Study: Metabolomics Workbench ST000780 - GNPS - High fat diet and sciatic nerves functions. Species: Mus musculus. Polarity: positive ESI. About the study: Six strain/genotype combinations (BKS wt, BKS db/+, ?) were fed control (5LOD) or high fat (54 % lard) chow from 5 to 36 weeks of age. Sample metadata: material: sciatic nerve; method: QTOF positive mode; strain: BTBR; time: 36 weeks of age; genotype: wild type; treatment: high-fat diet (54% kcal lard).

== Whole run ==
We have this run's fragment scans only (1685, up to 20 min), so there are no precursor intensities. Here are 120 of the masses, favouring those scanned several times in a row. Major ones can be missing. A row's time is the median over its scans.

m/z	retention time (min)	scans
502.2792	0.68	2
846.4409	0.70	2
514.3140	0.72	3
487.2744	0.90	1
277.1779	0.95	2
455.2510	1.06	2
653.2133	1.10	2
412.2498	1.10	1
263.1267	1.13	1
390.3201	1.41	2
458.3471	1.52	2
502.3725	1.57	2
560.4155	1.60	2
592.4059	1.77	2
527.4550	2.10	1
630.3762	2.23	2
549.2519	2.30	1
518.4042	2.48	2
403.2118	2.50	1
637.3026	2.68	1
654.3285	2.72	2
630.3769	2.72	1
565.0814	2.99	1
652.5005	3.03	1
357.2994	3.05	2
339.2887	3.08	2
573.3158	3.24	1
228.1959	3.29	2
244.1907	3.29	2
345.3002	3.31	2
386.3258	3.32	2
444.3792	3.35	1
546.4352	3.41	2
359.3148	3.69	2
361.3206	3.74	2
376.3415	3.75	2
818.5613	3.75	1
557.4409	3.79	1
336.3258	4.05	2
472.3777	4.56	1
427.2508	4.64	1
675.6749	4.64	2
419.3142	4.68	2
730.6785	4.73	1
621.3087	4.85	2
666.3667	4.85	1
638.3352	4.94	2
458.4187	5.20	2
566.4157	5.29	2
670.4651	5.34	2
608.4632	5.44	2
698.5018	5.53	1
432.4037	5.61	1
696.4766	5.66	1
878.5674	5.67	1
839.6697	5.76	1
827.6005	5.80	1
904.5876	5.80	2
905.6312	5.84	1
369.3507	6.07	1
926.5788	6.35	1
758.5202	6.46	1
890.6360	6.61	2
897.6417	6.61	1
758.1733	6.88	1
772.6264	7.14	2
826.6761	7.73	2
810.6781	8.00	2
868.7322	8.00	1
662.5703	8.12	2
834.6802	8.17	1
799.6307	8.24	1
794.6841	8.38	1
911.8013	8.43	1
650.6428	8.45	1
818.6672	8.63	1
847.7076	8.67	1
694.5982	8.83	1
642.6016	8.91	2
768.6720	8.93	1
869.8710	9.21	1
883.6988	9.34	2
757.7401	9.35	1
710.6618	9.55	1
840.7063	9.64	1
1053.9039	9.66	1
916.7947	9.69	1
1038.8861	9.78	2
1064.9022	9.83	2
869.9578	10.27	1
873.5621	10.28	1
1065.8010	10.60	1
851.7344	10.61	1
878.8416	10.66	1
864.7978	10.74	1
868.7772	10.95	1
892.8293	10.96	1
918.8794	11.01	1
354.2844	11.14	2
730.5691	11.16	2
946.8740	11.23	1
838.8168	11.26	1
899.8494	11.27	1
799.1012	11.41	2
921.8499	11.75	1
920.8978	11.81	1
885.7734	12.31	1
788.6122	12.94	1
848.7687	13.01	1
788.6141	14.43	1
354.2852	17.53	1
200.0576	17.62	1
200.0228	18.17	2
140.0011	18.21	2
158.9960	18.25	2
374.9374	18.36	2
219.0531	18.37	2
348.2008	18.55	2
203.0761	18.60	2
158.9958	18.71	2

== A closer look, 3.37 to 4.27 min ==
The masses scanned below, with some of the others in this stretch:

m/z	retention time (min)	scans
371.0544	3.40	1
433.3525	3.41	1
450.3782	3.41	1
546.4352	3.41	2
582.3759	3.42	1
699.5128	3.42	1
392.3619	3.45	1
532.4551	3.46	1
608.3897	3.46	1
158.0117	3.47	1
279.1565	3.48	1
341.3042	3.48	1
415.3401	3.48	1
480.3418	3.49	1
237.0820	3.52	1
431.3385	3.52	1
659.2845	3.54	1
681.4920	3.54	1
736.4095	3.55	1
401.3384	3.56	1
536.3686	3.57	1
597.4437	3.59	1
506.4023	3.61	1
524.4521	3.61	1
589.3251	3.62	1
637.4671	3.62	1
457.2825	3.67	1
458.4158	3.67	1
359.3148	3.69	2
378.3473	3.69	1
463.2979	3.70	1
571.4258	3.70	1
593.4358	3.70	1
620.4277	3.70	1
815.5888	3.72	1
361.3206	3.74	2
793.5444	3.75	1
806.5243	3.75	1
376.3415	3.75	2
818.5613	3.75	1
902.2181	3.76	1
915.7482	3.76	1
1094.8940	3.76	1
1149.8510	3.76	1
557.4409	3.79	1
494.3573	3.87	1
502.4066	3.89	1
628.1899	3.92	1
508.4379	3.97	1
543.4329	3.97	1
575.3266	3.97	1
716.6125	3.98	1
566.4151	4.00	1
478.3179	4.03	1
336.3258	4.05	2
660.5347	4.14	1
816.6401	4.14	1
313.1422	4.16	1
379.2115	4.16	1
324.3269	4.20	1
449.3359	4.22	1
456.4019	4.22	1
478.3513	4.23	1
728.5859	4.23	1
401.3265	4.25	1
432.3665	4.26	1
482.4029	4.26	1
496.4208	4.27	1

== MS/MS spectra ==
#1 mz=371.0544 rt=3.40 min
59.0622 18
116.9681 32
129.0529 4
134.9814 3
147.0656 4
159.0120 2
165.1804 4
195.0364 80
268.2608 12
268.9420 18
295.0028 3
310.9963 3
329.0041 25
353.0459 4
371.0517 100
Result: Reads as metal adduct ion. This scan alone may not settle the call. (p = 0.73)

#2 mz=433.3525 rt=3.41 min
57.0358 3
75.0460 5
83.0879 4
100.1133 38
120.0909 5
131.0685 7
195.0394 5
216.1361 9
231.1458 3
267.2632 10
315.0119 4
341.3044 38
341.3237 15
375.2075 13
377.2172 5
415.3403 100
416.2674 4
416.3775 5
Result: Tentatively 3-(2,3-Dihydroxypropoxy)-2-hydroxypropyl stearate, CCCCCCCCCCCCCCCCCC(=O)OCC(O)COCC(O)CO or a related isomer (C24H48O6, [M+H]+). (p = 0.52). Likely class: Glycerolipids. This scan alone may not settle the call.
Assigned peaks:
- 341.3044 = C21H41O3+ (C3H8O3 lost)
- 415.3403 = C24H47O5+ (H2O lost)

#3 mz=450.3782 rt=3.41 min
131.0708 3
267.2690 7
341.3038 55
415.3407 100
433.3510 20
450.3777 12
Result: Appears at about the same time as scan 2, and the two masses fit one molecule, C24H48O6, as [M+H]+ there and [M+NH4]+ here. Tentatively 3-(2,3-Dihydroxypropoxy)-2-hydroxypropyl stearate, CCCCCCCCCCCCCCCCCC(=O)OCC(O)COCC(O)CO or a related isomer (C24H48O6, [M+NH4]+). (p = 0.65).
Assigned peaks:
- 341.3038 = C21H41O3+
- 415.3407 = C24H47O5+ (H2O + NH3 lost)
- 433.3510 = C24H49O6+ (NH3 lost)
- 450.3777 = precursor

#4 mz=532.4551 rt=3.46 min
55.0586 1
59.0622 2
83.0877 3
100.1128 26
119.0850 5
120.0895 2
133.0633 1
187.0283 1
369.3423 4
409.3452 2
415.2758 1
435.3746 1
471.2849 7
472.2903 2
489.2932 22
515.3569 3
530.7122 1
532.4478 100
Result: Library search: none. No formula scored well. Fragments with one fitting formula: 119.0850 C9H11+, 100.1128 C6H14N+.

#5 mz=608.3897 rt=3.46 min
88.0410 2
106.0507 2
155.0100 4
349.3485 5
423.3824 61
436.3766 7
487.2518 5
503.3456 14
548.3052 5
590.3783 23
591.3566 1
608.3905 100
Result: A weak lead: LPS 24:1, C30H58NO9P, [M+H]+. (p = 0.64).
Assigned peaks:
- 155.0100 = C3H8O5P+
- 349.3485 = C24H45O+
- 423.3824 = C27H51O3+ (C3H8NO6P lost)
- 436.3766 = C27H50NO3+ (C3H9O6P lost)
- 590.3783 = C30H57NO8P+ (H2O lost)
- 608.3905 = precursor

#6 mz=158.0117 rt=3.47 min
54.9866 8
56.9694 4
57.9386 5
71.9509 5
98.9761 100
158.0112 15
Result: Reads as inorganic or metal-containing ion. (p = 0.80)

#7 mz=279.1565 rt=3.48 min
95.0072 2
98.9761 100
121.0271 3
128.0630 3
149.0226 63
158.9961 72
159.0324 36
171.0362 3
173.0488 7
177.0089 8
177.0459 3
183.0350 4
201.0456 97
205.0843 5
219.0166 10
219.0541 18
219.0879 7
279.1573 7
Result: Probably not a sample metabolite as such: calcium adduct ion, CaC10H27N2O4+. (p = 0.73)

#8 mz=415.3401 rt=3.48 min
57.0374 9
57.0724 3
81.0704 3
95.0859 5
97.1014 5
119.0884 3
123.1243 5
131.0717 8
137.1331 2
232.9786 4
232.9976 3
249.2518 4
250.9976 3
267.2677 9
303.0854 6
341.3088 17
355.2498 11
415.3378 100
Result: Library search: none. No formula scored well. Fragments with one fitting formula: 137.1331 C10H17+, 97.1014 C7H13+, 95.0859 C7H11+, 81.0704 C6H9+.

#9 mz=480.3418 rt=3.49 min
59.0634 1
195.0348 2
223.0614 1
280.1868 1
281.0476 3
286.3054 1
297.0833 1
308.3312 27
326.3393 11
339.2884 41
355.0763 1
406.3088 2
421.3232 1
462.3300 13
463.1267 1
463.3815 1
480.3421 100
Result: A weak lead: LPC O-16:1, C24H50NO6P, [M+H]+. (p = 0.65).
Assigned peaks:
- 308.3312 = C21H42N+ (C3H9O6P lost)
- 339.2884 = C21H39O3+
- 406.3088 = C21H45NO4P+ (C3H6O2 lost)
- 480.3421 = precursor

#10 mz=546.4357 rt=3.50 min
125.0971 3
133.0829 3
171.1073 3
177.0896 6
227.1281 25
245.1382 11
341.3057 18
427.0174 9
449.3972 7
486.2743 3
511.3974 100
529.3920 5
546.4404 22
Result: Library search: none. Candidate ion formulas, none certain: C30H60NO7+ 0.57. Under C30H60NO7+: assigned product ions: 511.3974 C30H55O6+, 449.3972 C29H53O3+, 341.3057 C21H41O3+, 245.1382 C12H21O5+, 227.1281 C12H19O4+.

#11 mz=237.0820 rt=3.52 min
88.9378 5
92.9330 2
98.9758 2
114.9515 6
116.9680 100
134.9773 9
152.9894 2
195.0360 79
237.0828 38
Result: Reads as inorganic or metal-containing ion. (p = 0.93)

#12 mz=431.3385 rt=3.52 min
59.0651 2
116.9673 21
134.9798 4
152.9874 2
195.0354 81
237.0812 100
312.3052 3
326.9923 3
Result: Ion formula probably C24H47O6+. Some main peaks are unassigned, so the spectrum may be mixed.

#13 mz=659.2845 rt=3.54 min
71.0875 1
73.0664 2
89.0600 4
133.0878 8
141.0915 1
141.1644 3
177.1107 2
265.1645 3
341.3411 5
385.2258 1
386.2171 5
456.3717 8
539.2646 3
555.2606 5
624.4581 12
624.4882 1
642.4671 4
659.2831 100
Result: Ion formula probably C33H50NaO8P2+. This ion alone may not settle the call.

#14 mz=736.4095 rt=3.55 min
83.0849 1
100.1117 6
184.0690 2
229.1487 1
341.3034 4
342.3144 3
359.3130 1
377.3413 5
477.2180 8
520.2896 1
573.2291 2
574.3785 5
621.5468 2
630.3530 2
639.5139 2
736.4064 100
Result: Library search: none. No formula scored well. Fragments with one fitting formula: 100.1117 C6H14N+, 83.0849 C6H11+.

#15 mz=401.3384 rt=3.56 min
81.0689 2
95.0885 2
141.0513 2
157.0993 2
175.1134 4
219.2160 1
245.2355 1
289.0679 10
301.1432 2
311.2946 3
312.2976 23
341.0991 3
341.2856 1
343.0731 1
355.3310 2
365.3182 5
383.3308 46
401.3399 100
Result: C27H45O2+; most likely C27H44O2 as [M+H]+. No structure assigned. (p = 0.83).
Assigned peaks:
- 311.2946 = C20H39O2+ (C7H6 lost)
- 365.3182 = C27H41+ (2 H2O lost)
- 383.3308 = C27H43O+ (H2O lost)
- 401.3399 = precursor
Candidates, with the chance of each:
- 27% alfacalcidol, C=C1C(=CC=C2CCCC3(C)C2CCC3C(C)CCCC(C)C)CC(O)CC1O as [M+H]+
- 5% Cholesta-5,7-diene-1,3-diol, CC(C)CCCC(C)C1CCC2C3=CC=C4CC(O)CC(O)C4(C)C3CCC21C as [M+H]+
- 5% cholesta-5,7-dien-3beta,25-diol, CC(CCCC(C)(C)O)C1CCC2C3=CC=C4CC(O)CCC4(C)C3CCC21C as [M+H]+
- 4% cholestan-6-oxo-3,5-diol (LMST01010126), CC(C)CCCC(C)C1CCC2C3CC(=O)C4(O)CC(O)CCC4(C)C3CCC12C as [M+H-H2O]+
- 59% not listed

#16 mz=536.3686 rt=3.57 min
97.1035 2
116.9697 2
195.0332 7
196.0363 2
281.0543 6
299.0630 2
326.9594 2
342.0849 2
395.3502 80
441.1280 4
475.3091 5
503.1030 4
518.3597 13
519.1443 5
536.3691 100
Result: Level 3: LPE 22:1 | C27H54NO7P | [M+H]+.
Assigned peaks:
- 395.3502 = C25H47O3+ (C2H8NO4P lost)
- 518.3597 = C27H53NO6P+ (H2O lost)
- 536.3691 = precursor

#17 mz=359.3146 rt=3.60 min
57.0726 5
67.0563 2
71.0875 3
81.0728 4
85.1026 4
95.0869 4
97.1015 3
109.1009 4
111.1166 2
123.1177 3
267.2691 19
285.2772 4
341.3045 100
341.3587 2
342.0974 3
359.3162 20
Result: Probably MG 18:0, C21H42O4, as [M+H]+. (p = 0.75).
Assigned peaks:
- 267.2691 = C18H35O+ (C3H8O3 lost)
- 285.2772 = C18H37O2+ (C3H6O2 lost)
- 341.3045 = C21H41O3+ (H2O lost)
- 359.3162 = precursor

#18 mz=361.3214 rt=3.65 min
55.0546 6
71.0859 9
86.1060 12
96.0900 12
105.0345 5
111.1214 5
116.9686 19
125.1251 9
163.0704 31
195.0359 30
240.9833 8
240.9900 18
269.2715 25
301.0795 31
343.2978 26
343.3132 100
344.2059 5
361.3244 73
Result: Ion formula probably C21H43O4+. What was isolated is the M+2 isotope of that ion.

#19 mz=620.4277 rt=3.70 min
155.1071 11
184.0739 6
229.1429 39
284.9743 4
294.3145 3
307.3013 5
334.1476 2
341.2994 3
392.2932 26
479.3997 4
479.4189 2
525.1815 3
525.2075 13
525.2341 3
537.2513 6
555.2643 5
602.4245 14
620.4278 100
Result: Ion formula probably C32H63NO8P+. (p = 0.83). Likely class: Glycerophospholipids.
Assigned peaks:
- 155.1071 = C9H15O2+
- 184.0739 = C5H15NO4P+
- 229.1429 = C12H21O4+
- 294.3145 = C20H40N+
- 307.3013 = C21H39O+
- 392.2932 = C20H43NO4P+
- 620.4278 = precursor

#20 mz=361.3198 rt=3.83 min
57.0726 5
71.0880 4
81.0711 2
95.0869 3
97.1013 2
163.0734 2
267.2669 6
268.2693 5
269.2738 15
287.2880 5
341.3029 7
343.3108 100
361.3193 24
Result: Ion formula probably C21H43O4+. What was isolated is the M+2 isotope of that ion.

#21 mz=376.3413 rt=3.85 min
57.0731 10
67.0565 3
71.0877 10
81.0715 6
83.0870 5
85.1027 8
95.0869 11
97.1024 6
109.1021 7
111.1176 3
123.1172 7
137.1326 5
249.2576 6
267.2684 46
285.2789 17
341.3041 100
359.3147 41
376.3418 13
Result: This mass peaks at the same time as that of scan 17, and the two masses fit one molecule, C21H42O4, as [M+H]+ there and [M+NH4]+ here. The ion is then C21H46NO4+.
Assigned peaks:
- 109.1021 = C8H13+
- 123.1172 = C9H15+
- 137.1326 = C10H17+
- 249.2576 = C18H33+
- 267.2684 = C18H35O+
- 285.2789 = C18H37O2+ (C3H9NO2 lost)
- 341.3041 = C21H41O3+ (H2O + NH3 lost)
- 359.3147 = C21H43O4+ (NH3 lost)
- 376.3418 = precursor

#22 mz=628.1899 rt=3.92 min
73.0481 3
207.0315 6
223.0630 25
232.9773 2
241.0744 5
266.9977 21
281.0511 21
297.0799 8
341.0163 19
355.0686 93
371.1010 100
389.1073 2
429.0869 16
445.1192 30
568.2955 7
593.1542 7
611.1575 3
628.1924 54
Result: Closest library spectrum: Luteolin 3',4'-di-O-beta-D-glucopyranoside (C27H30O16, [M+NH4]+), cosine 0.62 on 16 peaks; too weak to name it. No formula scored well.

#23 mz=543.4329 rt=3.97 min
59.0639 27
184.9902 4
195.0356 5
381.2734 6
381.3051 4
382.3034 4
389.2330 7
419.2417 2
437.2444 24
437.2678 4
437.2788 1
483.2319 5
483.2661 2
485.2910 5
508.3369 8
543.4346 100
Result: Ion formula probably C30H59N2O6+. This ion alone may not settle the call.

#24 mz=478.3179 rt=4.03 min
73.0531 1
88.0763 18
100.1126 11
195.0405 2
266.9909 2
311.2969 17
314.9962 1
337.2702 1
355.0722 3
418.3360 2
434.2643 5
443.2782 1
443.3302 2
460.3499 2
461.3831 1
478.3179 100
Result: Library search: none. No formula scored well. Fragments with one fitting formula: 100.1126 C6H14N+, 88.0763 C4H10NO+.

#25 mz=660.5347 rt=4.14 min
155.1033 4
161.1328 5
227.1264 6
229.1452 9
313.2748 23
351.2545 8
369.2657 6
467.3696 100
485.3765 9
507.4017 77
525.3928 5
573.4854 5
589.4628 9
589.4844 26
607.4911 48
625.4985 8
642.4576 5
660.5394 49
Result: Ion formula C37H74NO8+; adduct and structure open. Some main peaks are unassigned, so the spectrum may be mixed.

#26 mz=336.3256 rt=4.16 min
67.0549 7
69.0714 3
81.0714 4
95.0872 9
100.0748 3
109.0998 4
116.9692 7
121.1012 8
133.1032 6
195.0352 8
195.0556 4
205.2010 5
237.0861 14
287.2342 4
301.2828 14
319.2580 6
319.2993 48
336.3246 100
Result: Ion formula C22H42NO+; adduct and structure open. (p = 0.92).
Assigned peaks:
- 67.0549 = C5H7+
- 100.0748 = C5H10NO+
- 121.1012 = C9H13+
- 319.2993 = C22H39O+ (NH3 lost)
- 336.3246 = precursor

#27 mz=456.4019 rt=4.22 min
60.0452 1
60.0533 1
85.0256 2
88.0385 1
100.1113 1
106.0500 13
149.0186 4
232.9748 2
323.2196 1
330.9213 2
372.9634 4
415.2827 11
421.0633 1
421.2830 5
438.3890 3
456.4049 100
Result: Ion formula probably C27H54NO4+.

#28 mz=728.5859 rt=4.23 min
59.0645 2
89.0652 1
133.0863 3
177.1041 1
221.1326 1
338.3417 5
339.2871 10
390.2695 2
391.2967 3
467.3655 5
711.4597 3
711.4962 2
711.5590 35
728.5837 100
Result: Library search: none. No formula scored well. Losses from the precursor: NH3 to 711.5590. Fragments with one fitting formula: 133.0863 C6H13O3+.

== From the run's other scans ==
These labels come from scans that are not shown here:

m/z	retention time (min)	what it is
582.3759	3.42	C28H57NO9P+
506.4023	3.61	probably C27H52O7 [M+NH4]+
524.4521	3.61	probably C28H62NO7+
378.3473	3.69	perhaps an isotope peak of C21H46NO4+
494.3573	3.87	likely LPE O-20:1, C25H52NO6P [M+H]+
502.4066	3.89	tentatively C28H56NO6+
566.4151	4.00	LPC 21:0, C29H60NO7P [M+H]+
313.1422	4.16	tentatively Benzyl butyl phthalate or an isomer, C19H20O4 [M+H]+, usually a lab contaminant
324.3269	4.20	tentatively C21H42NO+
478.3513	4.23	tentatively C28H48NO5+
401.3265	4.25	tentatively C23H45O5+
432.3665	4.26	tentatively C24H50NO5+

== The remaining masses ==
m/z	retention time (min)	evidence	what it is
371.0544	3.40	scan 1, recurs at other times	probably a metal adduct ion (perhaps background, or a peak's tail)
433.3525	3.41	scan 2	tentatively 3-(2,3-Dihydroxypropoxy)-2-hydroxypropyl stearate or an isomer, C24H48O6 [M+H]+, usually a lab contaminant
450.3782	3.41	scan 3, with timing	probably [M+NH4]+ of the molecule that gives 433.3525 (C24H48O6), usually a lab contaminant
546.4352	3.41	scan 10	unknown
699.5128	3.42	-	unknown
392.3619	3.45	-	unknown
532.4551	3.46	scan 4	unknown
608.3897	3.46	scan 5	tentatively LPS 24:1, C30H58NO9P [M+H]+
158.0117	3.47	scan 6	probably an inorganic or metal-containing ion
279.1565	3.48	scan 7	probably a calcium adduct ion
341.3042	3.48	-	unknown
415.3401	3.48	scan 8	unknown
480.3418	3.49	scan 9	tentatively LPC O-16:1, C24H50NO6P [M+H]+
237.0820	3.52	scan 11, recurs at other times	probably an inorganic or metal-containing ion (perhaps background, or a peak's tail)
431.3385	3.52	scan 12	tentatively C24H47O6+ (the spectrum may be mixed)
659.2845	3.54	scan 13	tentatively C33H50NaO8P2+
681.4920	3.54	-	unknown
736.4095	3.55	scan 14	unknown
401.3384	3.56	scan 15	probably C27H44O2 [M+H]+
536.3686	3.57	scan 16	LPE 22:1, C27H54NO7P [M+H]+
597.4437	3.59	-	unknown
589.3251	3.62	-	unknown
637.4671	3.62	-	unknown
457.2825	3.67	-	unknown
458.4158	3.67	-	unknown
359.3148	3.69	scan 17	likely MG 18:0, C21H42O4 [M+H]+
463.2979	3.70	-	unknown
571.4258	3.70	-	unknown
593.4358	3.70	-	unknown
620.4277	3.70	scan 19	tentatively C32H63NO8P+
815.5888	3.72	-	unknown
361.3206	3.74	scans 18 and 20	perhaps an isotope peak of C21H43O4+
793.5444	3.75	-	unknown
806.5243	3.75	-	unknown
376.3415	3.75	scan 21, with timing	probably [M+NH4]+ of the molecule that gives 359.3148 (likely MG 18:0)
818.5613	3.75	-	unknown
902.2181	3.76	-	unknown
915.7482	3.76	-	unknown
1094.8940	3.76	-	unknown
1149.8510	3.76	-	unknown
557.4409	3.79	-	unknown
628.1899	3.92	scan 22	unknown
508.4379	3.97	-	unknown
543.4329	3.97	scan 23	tentatively C30H59N2O6+
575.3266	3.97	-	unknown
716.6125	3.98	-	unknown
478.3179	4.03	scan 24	unknown
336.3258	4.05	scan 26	C22H42NO+
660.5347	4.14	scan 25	probably C37H74NO8+ (the spectrum may be mixed)
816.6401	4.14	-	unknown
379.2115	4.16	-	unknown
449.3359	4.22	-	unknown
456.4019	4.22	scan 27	tentatively C27H54NO4+
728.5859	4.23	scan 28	unknown
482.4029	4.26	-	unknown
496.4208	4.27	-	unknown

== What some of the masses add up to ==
- At 3.41 min, 2 masses probably come from one molecule, tentatively 3-(2,3-Dihydroxypropoxy)-2-hydroxypropyl stearate or an isomer (C24H48O6), usually a lab contaminant: 433.3525 [M+H]+ and 450.3782 [M+NH4]+.
- At 3.69 min, 2 masses probably come from one molecule, likely MG 18:0 (C21H42O4): 359.3148 [M+H]+ and 376.3415 [M+NH4]+.